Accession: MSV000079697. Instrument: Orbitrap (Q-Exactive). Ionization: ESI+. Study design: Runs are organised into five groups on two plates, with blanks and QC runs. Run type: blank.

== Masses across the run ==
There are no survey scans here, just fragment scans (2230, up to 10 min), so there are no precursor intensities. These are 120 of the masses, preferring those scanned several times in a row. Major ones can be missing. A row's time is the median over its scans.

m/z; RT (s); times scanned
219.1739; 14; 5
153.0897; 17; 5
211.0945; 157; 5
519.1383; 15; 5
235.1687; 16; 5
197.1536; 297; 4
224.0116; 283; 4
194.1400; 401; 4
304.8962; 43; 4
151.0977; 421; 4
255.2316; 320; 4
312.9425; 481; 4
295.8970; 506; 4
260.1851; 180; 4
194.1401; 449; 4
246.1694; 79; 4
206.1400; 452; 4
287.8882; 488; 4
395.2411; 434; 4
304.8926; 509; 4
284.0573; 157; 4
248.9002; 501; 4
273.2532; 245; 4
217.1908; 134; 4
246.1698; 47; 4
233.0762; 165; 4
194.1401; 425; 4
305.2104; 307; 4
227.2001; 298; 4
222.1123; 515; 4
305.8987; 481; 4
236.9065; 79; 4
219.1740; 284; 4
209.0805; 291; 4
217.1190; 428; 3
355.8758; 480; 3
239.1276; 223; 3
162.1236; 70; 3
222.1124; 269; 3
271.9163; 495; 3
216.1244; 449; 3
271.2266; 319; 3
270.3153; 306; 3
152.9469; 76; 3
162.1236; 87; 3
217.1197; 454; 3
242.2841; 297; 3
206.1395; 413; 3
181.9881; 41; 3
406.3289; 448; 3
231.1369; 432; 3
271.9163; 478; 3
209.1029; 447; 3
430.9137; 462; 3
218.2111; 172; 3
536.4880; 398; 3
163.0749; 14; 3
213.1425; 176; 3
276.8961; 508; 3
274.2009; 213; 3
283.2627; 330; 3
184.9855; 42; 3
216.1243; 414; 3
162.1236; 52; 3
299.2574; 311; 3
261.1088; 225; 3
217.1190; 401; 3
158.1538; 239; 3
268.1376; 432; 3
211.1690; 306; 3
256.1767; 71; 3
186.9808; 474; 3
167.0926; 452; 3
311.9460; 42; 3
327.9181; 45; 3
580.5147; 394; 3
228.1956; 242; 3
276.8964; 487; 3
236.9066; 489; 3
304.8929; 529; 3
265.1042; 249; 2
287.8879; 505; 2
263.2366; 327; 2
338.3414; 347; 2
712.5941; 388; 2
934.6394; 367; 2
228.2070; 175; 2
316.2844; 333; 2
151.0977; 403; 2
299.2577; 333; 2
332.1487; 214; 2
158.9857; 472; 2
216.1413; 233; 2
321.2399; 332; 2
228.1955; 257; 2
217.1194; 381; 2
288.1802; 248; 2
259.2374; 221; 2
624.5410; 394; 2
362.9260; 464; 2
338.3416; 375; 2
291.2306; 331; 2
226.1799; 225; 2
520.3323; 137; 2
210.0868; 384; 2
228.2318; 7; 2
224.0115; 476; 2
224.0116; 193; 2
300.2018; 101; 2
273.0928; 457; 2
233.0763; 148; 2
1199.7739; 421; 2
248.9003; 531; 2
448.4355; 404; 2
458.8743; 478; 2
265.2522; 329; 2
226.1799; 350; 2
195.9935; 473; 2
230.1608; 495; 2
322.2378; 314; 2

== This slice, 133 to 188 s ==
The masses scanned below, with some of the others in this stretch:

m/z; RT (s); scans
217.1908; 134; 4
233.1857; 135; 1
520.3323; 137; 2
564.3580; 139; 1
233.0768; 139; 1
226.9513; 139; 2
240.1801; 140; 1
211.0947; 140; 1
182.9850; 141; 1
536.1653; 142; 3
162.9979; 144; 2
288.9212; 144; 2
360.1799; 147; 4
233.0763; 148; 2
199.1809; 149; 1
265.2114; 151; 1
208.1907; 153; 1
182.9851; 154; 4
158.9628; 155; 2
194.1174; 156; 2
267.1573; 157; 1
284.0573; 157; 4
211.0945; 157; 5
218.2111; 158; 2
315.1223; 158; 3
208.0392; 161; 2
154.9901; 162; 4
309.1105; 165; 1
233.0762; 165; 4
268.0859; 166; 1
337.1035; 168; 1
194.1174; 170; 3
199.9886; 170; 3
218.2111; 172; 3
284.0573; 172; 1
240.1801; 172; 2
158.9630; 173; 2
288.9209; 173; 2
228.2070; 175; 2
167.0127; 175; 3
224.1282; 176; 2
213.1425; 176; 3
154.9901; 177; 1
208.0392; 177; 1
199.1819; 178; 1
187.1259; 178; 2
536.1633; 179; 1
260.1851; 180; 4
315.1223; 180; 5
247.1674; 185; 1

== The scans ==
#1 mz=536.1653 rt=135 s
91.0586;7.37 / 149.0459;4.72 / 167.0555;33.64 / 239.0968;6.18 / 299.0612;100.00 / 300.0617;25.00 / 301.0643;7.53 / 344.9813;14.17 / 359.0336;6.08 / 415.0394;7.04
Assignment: Reads as siloxane background ion. (p = 0.95)

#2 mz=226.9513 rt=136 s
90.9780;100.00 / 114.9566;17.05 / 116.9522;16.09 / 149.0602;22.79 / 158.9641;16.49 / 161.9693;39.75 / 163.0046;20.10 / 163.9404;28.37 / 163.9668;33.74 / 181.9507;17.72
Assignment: Reads as salt cluster ion. (p = 0.80)

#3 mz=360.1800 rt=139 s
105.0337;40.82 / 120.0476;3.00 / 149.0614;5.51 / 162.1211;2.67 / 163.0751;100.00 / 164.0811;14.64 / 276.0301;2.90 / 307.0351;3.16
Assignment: Tentatively Di(propylene glycol) dibenzoate, CC(COCC(C)OC(=O)c1ccccc1)OC(=O)c1ccccc1 (C20H22O5, [M+NH4]+). (p = 0.63).
Peaks: 105.0337 = C7H5O+; 163.0751 = C10H11O2+
Ranked candidates for C20H22O5 [M+NH4]+: Di(propylene glycol) dibenzoate, CC(COCC(C)OC(=O)c1ccccc1)OC(=O)c1ccccc1 63%; 2-(2-benzoyloxypropoxy)propyl benzoate, CC(COC(=O)c1ccccc1)OCC(C)OC(=O)c1ccccc1 14%; 2-(1-benzoyloxypropan-2-yloxy)propyl benzoate, CC(COC(=O)c1ccccc1)OC(C)COC(=O)c1ccccc1 6%; 3-(3-benzoyloxypropoxy)propyl benzoate, O=C(OCCCOCCCOC(=O)c1ccccc1)c1ccccc1 4%; something else 13%

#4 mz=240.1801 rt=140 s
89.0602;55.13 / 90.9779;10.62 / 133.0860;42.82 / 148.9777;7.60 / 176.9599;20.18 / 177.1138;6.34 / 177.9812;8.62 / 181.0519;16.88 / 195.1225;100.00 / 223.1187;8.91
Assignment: Likely formula C10H22O5 ([M+NH4]+, ion C10H26NO5+). This scan alone may not settle the call. (p = 0.76).
Peaks: 89.0602 = C4H9O2+; 195.1225 = C8H19O5+ loss of C2H7N
Ranked candidates for C10H22O5 [M+NH4]+: 3,6,9,12-Tetraoxatetradecan-1-ol, CCOCCOCCOCCOCCO 27%; something else 73%

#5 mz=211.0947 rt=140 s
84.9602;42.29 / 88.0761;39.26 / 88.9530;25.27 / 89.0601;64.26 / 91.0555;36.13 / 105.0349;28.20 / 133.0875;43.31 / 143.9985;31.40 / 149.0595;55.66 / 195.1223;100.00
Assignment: Low-mass fragments fit 89.0601 C4H9O2+, 88.0761 C4H10NO+. Possible markers: 89.0601 (polyethylene glycol unit).

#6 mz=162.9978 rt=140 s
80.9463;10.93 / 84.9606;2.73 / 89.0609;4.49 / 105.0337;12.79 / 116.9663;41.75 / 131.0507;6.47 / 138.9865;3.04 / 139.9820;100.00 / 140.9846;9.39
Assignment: Reads as inorganic or metal-containing ion. (p = 0.80)

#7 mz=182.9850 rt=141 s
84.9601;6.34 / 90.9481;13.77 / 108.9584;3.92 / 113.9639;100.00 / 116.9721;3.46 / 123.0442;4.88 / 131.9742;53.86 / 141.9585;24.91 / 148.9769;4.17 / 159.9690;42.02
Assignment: Reads as inorganic or metal-containing ion. (p = 0.80)

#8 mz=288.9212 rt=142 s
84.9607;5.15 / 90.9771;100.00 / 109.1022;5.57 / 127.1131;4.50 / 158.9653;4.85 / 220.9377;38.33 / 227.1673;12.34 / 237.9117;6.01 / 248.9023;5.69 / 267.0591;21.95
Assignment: Reads as inorganic or metal-containing ion. (p = 0.80)

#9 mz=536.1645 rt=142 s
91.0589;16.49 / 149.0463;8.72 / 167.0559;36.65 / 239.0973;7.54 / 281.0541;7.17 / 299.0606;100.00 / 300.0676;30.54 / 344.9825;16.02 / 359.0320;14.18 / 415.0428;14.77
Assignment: Reads as siloxane background ion. (p = 0.95)

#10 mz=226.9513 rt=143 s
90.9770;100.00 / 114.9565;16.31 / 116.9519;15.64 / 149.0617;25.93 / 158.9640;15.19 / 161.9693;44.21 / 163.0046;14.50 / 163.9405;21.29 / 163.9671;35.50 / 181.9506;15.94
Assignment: Reads as salt cluster ion. (p = 0.80)

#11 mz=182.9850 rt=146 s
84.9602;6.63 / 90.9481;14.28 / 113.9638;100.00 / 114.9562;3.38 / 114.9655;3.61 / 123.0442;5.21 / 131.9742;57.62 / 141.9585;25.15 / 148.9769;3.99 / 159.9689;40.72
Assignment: Reads as inorganic or metal-containing ion. (p = 0.80)

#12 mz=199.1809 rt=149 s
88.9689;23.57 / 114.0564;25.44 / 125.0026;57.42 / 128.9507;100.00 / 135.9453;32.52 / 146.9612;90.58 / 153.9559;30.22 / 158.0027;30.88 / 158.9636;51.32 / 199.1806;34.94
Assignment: Tentative composition C11H23N2O+. This spectrum alone may not be enough to confirm it. Some main peaks are unassigned, so the spectrum may be mixed.

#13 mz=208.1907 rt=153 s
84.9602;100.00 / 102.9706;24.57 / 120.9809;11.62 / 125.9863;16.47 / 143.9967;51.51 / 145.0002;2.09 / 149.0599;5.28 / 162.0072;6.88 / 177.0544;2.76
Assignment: Tentative composition C10H26NO3+. This spectrum alone may not be enough to confirm it. Some main peaks are unassigned, so the spectrum may be mixed.

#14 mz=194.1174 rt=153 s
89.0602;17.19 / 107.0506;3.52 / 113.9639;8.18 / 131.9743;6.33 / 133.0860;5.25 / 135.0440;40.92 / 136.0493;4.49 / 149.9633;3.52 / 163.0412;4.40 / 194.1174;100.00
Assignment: Ion formula C11H16NO2+; adduct and structure open. This scan alone may not settle the call. (p = 0.97).
Peaks: 135.0440 = C8H7O2+ loss of C3H9N; 194.1174 = precursor

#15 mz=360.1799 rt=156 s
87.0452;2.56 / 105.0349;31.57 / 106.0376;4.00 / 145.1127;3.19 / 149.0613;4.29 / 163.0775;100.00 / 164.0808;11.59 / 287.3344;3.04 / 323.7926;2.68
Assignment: Tentative composition C20H26NO5+. This spectrum alone may not be enough to confirm it. Some main peaks are unassigned, so the spectrum may be mixed.

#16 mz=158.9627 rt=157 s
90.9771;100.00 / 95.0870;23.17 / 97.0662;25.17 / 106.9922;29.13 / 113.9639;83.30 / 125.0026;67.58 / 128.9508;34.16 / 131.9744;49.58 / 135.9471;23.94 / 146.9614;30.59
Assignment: Reads as salt cluster ion. (p = 0.80)

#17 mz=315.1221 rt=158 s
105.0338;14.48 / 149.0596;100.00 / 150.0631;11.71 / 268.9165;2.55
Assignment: [M+H]+ of C18H18O5; probably Diethylene glycol dibenzoate, O=C(OCCOCCOC(=O)c1ccccc1)c1ccccc1 or a near isomer. (p = 0.89).
Peaks: 105.0338 = C7H5O+; 149.0596 = C9H9O2+
Ranked candidates for C18H18O5 [M+H]+: Diethylene glycol dibenzoate, O=C(OCCOCCOC(=O)c1ccccc1)c1ccccc1 42%; something else 58%

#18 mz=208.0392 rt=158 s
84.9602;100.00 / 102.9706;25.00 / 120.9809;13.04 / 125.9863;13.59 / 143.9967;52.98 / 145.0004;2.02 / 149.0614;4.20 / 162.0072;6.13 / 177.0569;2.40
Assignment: Probably not a sample metabolite as such: calcium adduct ion, CaC7H10N3O2+. (p = 0.80)

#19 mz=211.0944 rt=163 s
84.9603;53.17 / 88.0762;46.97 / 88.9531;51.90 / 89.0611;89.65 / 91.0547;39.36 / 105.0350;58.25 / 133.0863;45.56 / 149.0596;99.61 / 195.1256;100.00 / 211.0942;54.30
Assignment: Tentative composition C9H16NaO4+. This scan alone may not settle the call. Some main peaks are unassigned, so the spectrum may be mixed.

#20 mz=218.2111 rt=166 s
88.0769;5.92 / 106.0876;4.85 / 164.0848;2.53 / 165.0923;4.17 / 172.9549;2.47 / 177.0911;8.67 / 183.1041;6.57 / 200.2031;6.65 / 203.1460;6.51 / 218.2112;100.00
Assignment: Likely formula C12H24O2 ([M+NH4]+, ion C12H28NO2+).

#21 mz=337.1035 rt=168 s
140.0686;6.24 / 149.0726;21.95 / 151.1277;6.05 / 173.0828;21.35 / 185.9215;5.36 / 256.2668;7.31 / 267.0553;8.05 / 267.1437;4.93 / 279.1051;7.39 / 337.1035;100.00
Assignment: Tentative composition C18H18NaO5+. Another ion of the same compound would help confirm this.

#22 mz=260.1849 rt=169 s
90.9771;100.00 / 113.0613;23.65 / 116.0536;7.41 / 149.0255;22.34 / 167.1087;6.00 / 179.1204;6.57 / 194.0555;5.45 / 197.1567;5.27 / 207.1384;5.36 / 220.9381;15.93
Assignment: Tentative composition C13H26NO4+. Some main peaks are unassigned, so the spectrum may be mixed.

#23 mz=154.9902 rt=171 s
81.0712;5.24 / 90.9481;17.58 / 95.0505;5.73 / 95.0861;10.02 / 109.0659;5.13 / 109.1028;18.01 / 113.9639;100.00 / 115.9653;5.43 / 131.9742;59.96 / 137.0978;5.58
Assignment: Probably not a sample metabolite as such: iron adduct ion, FeC4H7N2O+. (p = 0.92)

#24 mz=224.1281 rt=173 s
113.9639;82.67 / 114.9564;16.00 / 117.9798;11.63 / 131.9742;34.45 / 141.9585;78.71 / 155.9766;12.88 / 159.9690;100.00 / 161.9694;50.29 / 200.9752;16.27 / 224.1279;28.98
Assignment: Tentative composition C12H18NO3+. This scan alone may not settle the call. Some main peaks are unassigned, so the spectrum may be mixed.

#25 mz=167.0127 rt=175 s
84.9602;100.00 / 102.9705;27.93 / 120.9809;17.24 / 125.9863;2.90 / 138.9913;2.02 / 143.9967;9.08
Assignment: Reads as inorganic or metal-containing ion. (p = 0.80)

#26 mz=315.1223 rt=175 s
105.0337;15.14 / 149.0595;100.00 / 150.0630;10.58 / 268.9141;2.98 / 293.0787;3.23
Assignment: [M+H]+ of C18H18O5; probably Diethylene glycol dibenzoate, O=C(OCCOCCOC(=O)c1ccccc1)c1ccccc1 or a near isomer. (p = 0.89).
Peaks: 105.0337 = C7H5O+; 149.0595 = C9H9O2+
Ranked candidates for C18H18O5 [M+H]+: Diethylene glycol dibenzoate, O=C(OCCOCCOC(=O)c1ccccc1)c1ccccc1 42%; something else 58%

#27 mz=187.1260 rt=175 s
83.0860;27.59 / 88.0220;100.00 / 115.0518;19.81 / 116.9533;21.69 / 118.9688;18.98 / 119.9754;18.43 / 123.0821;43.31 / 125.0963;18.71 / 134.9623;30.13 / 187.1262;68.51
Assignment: Tentative composition C9H19N2S+. This spectrum alone may not be enough to confirm it. Some main peaks are unassigned, so the spectrum may be mixed.

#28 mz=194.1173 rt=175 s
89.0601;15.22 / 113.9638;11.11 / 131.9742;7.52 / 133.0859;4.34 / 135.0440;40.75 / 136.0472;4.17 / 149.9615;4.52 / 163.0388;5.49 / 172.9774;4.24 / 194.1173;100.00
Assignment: Tentative composition C11H16NO2+. (p = 0.85).
Peaks: 135.0440 = C8H7O2+ loss of C3H9N; 194.1173 = precursor
Ranked candidates for C11H16NO2 [M]+: (4-carboxyphenyl)methyl-trimethylazanium, C[N+](C)(C)Cc1ccc(C(=O)O)cc1 12%; something else 88%

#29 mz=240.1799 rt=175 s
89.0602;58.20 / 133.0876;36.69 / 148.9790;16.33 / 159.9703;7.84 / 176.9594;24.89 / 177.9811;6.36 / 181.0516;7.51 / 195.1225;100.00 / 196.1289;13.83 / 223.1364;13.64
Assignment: Likely formula C10H22O5 ([M+NH4]+, ion C10H26NO5+). (p = 0.75). Likely class: Organooxygen compounds. This scan alone may not settle the call.
Peaks: 89.0602 = C4H9O2+; 195.1225 = C8H19O5+ loss of C2H7N
Ranked candidates for C10H22O5 [M+NH4]+: 3,6,9,12-Tetraoxatetradecan-1-ol, CCOCCOCCOCCOCCO 35%; something else 65%

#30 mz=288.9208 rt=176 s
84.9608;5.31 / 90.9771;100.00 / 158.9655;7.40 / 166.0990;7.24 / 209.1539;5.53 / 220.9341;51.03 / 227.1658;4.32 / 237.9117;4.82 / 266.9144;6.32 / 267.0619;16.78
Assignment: Reads as inorganic or metal-containing ion. (p = 0.80)

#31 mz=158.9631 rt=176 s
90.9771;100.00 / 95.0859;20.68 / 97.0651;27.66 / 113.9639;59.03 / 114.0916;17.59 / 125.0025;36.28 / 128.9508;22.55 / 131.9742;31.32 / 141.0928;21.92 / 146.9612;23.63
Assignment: Reads as salt cluster ion. (p = 0.80)

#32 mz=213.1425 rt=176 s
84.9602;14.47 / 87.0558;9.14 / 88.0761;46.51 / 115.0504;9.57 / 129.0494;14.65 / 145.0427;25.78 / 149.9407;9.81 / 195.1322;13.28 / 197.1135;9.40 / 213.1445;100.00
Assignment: Neutral losses: H2O to 195.1322.

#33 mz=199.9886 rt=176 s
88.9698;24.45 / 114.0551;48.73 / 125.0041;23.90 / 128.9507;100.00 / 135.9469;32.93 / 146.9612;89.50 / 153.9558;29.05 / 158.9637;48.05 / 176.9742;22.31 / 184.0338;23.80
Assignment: Reads as inorganic or metal-containing ion. (p = 0.80)

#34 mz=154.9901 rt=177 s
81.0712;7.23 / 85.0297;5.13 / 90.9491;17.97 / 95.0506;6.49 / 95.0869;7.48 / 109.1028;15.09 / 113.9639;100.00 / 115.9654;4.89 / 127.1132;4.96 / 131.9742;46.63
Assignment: Probably not a sample metabolite as such: iron adduct ion, FeC4H7N2O+. (p = 0.92)

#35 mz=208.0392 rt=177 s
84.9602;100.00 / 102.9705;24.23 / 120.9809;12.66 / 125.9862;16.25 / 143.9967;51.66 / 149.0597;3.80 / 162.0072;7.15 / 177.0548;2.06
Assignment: Probably not a sample metabolite as such: calcium adduct ion, CaC7H10N3O2+. (p = 0.80)

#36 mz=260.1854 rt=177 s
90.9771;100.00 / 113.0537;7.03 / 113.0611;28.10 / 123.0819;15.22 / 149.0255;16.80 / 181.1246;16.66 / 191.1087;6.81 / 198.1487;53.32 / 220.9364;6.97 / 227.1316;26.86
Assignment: Tentative composition C13H26NO4+. Some main peaks are unassigned, so the spectrum may be mixed.

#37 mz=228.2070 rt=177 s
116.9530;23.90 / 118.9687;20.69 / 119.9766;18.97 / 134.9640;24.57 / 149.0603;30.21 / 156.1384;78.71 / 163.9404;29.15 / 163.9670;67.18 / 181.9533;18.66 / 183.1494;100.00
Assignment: Tentative composition C12H26N3O+. This scan alone may not settle the call.

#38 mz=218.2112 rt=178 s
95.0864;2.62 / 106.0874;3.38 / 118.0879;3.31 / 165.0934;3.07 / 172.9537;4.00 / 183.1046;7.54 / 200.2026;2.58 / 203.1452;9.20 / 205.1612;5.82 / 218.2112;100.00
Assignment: Ion formula C12H28NO2+; adduct and structure open.

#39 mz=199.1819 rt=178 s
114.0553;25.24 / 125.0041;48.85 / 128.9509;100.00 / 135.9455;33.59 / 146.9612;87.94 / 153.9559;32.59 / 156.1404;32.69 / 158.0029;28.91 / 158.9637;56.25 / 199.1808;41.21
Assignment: No confident match or formula.

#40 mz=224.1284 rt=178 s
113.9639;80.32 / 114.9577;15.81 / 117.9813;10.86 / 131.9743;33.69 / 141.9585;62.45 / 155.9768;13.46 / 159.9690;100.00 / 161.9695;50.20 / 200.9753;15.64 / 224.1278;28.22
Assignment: Tentative composition C12H18NO3+. This scan alone may not settle the call. Some main peaks are unassigned, so the spectrum may be mixed.

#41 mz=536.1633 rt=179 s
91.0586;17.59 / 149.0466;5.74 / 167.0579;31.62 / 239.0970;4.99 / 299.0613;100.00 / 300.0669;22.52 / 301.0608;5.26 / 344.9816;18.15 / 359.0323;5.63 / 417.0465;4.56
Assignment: Reads as siloxane background ion. (p = 0.95)

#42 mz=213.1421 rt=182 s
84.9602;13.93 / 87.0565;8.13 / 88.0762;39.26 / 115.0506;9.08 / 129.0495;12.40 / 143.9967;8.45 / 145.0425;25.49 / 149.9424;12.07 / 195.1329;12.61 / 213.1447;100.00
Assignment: Neutral losses: H2O to 195.1329.

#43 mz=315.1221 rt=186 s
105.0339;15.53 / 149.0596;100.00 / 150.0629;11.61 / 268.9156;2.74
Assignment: [M+H]+ of C18H18O5; probably Diethylene glycol dibenzoate, O=C(OCCOCCOC(=O)c1ccccc1)c1ccccc1 or a near isomer. (p = 0.89).
Peaks: 105.0339 = C7H5O+; 149.0596 = C9H9O2+
Ranked candidates for C18H18O5 [M+H]+: Diethylene glycol dibenzoate, O=C(OCCOCCOC(=O)c1ccccc1)c1ccccc1 42%; something else 58%

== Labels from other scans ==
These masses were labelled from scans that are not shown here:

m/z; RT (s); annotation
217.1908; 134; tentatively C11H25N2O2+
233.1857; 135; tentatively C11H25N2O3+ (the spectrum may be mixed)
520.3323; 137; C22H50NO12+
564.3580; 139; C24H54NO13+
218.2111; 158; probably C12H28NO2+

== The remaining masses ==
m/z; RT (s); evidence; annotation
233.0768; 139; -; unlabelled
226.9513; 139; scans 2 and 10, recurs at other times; probably a salt cluster ion (perhaps background, or a peak's tail)
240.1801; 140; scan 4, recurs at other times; probably C10H22O5 [M+NH4]+ (perhaps background, or a peak's tail)
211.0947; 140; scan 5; unlabelled
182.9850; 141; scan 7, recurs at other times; probably an inorganic or metal-containing ion (perhaps background, or a peak's tail)
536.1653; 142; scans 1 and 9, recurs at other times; probably a siloxane background ion (perhaps background, or a peak's tail)
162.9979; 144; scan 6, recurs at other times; probably an inorganic or metal-containing ion (perhaps background, or a peak's tail)
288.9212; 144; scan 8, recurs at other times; probably an inorganic or metal-containing ion (perhaps background, or a peak's tail)
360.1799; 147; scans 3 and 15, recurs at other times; tentatively Di(propylene glycol) dibenzoate, C20H22O5 [M+NH4]+, usually a lab contaminant (perhaps background, or a peak's tail)
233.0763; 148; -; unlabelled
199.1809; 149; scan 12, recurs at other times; tentatively C11H23N2O+ (the spectrum may be mixed) (perhaps background, or a peak's tail)
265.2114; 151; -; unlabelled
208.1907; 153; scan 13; tentatively C10H26NO3+ (the spectrum may be mixed)
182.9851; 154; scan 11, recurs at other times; probably an inorganic or metal-containing ion (perhaps background, or a peak's tail)
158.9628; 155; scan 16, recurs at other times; probably a salt cluster ion (perhaps background, or a peak's tail)
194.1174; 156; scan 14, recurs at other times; probably C11H16NO2+ (perhaps background, or a peak's tail)
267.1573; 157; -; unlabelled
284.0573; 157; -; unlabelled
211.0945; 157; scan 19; tentatively C9H16NaO4+ (the spectrum may be mixed)
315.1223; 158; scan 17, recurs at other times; likely Diethylene glycol dibenzoate or an isomer, C18H18O5 [M+H]+, usually a lab contaminant (perhaps background, or a peak's tail)
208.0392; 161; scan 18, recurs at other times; probably a calcium adduct ion (perhaps background, or a peak's tail)
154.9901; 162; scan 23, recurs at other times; probably an iron adduct ion (perhaps background, or a peak's tail)
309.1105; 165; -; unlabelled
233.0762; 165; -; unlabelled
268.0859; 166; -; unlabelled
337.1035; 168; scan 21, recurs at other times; tentatively C18H18NaO5+ (perhaps background, or a peak's tail)
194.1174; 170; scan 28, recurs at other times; tentatively C11H16NO2+ (perhaps background, or a peak's tail)
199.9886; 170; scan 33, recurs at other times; probably an inorganic or metal-containing ion (perhaps background, or a peak's tail)
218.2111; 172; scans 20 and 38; probably C12H24O2 [M+NH4]+
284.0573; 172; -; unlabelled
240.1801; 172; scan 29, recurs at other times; probably C10H22O5 [M+NH4]+ (perhaps background, or a peak's tail)
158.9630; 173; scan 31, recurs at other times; probably a salt cluster ion (perhaps background, or a peak's tail)
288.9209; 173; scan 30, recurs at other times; probably an inorganic or metal-containing ion (perhaps background, or a peak's tail)
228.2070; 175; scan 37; tentatively C12H26N3O+
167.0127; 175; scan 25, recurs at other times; probably an inorganic or metal-containing ion (perhaps background, or a peak's tail)
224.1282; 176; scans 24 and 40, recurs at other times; tentatively C12H18NO3+ (the spectrum may be mixed) (perhaps background, or a peak's tail)
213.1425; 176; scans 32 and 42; unlabelled
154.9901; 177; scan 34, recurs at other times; probably an iron adduct ion (perhaps background, or a peak's tail)
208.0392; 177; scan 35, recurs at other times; probably a calcium adduct ion (perhaps background, or a peak's tail)
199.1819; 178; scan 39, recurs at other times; unlabelled (perhaps background, or a peak's tail)
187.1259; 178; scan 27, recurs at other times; tentatively C9H19N2S+ (the spectrum may be mixed) (perhaps background, or a peak's tail)
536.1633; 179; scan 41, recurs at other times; probably a siloxane background ion (perhaps background, or a peak's tail)
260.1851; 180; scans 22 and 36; tentatively C13H26NO4+ (the spectrum may be mixed)
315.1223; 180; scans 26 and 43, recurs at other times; likely Diethylene glycol dibenzoate or an isomer, C18H18O5 [M+H]+, usually a lab contaminant (perhaps background, or a peak's tail)
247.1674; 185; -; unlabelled